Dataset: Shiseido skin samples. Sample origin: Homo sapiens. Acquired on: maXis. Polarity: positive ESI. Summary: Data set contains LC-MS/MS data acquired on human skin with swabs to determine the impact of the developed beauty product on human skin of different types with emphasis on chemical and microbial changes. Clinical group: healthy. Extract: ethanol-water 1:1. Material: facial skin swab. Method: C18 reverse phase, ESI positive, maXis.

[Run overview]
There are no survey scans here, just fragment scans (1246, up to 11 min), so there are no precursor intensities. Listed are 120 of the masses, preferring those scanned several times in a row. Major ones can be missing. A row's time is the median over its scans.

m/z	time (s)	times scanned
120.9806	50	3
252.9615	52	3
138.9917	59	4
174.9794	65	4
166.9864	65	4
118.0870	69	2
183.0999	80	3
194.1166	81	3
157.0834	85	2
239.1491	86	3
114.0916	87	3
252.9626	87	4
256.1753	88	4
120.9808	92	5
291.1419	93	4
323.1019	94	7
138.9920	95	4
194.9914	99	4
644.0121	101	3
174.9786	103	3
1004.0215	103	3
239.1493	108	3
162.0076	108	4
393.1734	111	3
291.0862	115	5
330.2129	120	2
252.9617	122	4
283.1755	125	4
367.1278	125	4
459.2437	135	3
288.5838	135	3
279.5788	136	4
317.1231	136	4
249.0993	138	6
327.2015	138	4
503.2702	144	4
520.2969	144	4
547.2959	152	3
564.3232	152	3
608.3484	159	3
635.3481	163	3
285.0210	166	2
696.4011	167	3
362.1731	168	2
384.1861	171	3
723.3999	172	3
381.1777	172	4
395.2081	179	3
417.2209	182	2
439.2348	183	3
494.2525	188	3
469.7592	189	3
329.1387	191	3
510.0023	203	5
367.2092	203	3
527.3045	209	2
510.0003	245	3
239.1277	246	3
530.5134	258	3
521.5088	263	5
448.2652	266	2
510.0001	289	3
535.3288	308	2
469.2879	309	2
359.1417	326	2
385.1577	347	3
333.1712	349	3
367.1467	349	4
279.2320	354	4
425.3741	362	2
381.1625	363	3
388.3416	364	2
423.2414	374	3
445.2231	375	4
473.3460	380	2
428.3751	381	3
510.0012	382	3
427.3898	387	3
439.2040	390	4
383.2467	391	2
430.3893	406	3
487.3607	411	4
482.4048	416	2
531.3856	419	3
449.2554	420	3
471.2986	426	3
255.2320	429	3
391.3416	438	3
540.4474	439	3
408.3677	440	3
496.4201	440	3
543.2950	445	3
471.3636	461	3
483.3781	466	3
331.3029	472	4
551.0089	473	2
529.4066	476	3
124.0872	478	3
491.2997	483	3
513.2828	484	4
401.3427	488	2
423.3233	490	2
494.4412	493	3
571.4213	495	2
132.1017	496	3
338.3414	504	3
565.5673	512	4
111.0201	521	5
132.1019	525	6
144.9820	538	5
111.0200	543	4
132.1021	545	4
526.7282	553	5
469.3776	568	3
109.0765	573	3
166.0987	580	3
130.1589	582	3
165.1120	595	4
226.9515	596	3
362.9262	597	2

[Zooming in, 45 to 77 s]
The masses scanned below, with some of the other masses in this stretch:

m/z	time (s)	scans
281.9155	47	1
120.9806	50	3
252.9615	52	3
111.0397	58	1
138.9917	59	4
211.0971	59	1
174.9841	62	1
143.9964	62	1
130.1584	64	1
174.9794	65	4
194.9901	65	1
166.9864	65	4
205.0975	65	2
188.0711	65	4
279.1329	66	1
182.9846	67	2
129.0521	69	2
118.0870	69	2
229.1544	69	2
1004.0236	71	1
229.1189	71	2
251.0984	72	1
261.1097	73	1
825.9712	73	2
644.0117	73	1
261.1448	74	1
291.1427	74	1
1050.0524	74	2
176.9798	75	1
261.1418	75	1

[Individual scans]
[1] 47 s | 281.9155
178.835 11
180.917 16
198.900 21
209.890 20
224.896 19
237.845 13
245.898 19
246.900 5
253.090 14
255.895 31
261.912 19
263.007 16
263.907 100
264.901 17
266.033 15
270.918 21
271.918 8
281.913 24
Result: Likely inorganic or metal-containing ion. This scan alone may not settle the call.

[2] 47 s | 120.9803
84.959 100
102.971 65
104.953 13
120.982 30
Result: Likely inorganic or metal-containing ion. This scan alone may not settle the call.

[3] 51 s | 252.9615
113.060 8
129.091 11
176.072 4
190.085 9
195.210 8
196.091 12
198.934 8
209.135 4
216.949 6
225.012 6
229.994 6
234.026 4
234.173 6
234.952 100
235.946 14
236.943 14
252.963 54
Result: Likely inorganic or metal-containing ion.

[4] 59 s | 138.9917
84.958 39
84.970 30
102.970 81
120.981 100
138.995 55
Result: Probably not a sample metabolite as such: calcium adduct ion, CaCH7O5+.

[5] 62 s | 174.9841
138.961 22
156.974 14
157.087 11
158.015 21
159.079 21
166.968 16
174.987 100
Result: Likely inorganic or metal-containing ion. This scan alone may not settle the call.

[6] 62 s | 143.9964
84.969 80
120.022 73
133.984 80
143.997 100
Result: Likely inorganic or metal-containing ion. This scan alone may not settle the call.

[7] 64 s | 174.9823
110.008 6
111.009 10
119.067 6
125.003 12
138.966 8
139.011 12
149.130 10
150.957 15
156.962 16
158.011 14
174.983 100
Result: Likely inorganic or metal-containing ion. This scan alone may not settle the call.

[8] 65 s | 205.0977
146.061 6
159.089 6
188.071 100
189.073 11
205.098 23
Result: [M+H]+ of C11H12N2O2, probably Tryptophan, NC(Cc1c[nH]c2ccccc12)C(=O)O. Class: Indoles and derivatives.
Annotated peaks:
  205.098 = C11H13N2O2+ (precursor)
  188.071 = C11H10NO2+ loss of NH3
  146.061 = C9H8NO+ loss of C2H5NO
Candidates for C11H12N2O2 [M+H]+, with the chance of each:
  Tryptophan, NC(Cc1c[nH]c2ccccc12)C(=O)O (0.77)
  other (0.23)

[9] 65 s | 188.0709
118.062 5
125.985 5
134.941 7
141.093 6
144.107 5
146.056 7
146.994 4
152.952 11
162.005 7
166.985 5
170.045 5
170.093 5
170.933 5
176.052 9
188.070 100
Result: Elutes with scan 8, and the two masses fit one molecule, C11H12N2O2, as [M+H]+ there and [M+H-NH3]+ here. That would make the ion C11H10NO2+.

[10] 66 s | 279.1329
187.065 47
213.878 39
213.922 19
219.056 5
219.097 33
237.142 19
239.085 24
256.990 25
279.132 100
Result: Best ion formula, uncertain: C14H19N2O4+. This scan alone may not settle the call. Some main peaks are unassigned, so the spectrum may be mixed.

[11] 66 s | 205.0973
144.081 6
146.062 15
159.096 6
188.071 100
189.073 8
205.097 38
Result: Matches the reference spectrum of Tryptophan. Formula C11H12N2O2, ion [M+H]+, structure NC(Cc1c[nH]c2ccccc12)C(=O)O. Could also be O=C(O)CNCc1c[nH]c2ccccc12. Class: Indoles and derivatives.
Annotated peaks:
  205.097 = C11H13N2O2+ (precursor)
  188.071 = C11H10NO2+ loss of NH3
  144.081 = C10H10N+ loss of CH3NO2

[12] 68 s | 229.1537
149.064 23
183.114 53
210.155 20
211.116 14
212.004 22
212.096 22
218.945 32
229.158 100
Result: Ion formula C11H21N2O3+; adduct and structure open. This scan alone may not settle the call.

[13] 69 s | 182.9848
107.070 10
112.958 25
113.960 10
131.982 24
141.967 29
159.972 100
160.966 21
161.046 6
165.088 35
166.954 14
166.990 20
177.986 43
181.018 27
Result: Likely inorganic or metal-containing ion. This scan alone may not settle the call.

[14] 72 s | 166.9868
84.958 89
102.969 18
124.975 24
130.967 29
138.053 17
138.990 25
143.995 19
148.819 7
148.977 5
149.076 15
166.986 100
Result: Likely inorganic or metal-containing ion.

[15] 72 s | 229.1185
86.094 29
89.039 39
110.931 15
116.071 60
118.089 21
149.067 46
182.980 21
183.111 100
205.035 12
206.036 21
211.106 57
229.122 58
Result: Ion C10H17N2O4+, likely [M+H]+ of C10H16N2O4; structure open. Class: Carboxylic acids and derivatives.
Annotated peaks:
  211.106 = C10H15N2O3+ loss of H2O
  183.111 = C9H15N2O2+ loss of CH2O2
  116.071 = C5H10NO2+
  89.039 = C7H5+
Candidates for C10H16N2O4 [M+H]+, with the chance of each:
  Pyroglutamylvaline, CC(C)C(NC(=O)C1CCC(=O)N1)C(=O)O (0.29)
  3-(3,6-dioxo-5-propan-2-ylpiperazin-2-yl)propanoic acid, CC(C)C1NC(=O)C(CCC(=O)O)NC1=O (0.11)
  other (0.60)

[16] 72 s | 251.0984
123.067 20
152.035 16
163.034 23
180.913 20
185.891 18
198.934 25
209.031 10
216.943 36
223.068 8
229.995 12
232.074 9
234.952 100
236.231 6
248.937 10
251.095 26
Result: Ion formula C10H16N2NaO4+; adduct and structure open. This ion alone may not settle the call. Some main peaks are unassigned, so the spectrum may be mixed.

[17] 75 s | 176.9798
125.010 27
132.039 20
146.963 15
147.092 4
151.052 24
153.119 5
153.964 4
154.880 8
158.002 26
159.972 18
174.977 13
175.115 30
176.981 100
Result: Likely inorganic or metal-containing ion. This scan alone may not settle the call.

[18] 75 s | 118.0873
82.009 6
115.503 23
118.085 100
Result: Ion formula C5H12NO2+; adduct and structure open. This scan alone may not settle the call.

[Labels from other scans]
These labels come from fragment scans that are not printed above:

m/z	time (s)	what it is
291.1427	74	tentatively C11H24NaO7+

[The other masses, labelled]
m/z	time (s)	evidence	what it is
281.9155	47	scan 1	probably an inorganic or metal-containing ion
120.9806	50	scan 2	probably an inorganic or metal-containing ion
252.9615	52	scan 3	probably an inorganic or metal-containing ion
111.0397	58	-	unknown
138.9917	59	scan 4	probably a calcium adduct ion
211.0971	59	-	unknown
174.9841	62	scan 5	probably an inorganic or metal-containing ion
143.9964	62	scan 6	probably an inorganic or metal-containing ion
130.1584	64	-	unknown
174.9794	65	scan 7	probably an inorganic or metal-containing ion
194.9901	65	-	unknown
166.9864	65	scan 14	probably an inorganic or metal-containing ion
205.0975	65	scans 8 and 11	likely Tryptophan, C11H12N2O2 [M+H]+
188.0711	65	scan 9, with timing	probably [M+H-NH3]+ of the molecule that gives 205.0975 (likely Tryptophan)
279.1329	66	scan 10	tentatively C14H19N2O4+ (the spectrum may be mixed)
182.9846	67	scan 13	probably an inorganic or metal-containing ion
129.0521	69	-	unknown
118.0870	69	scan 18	probably C5H12NO2+
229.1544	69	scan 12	probably C11H21N2O3+
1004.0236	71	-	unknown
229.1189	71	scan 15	probably C10H16N2O4 [M+H]+
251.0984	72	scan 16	probably C10H16N2NaO4+ (the spectrum may be mixed)
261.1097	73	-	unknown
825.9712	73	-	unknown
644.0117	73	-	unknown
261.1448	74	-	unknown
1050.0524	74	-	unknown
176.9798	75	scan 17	probably an inorganic or metal-containing ion
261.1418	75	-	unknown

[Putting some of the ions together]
- At 65 s, 2 masses probably come from one molecule, likely Tryptophan (C11H12N2O2): 205.0975 [M+H]+ and 188.0711 [M+H-NH3]+.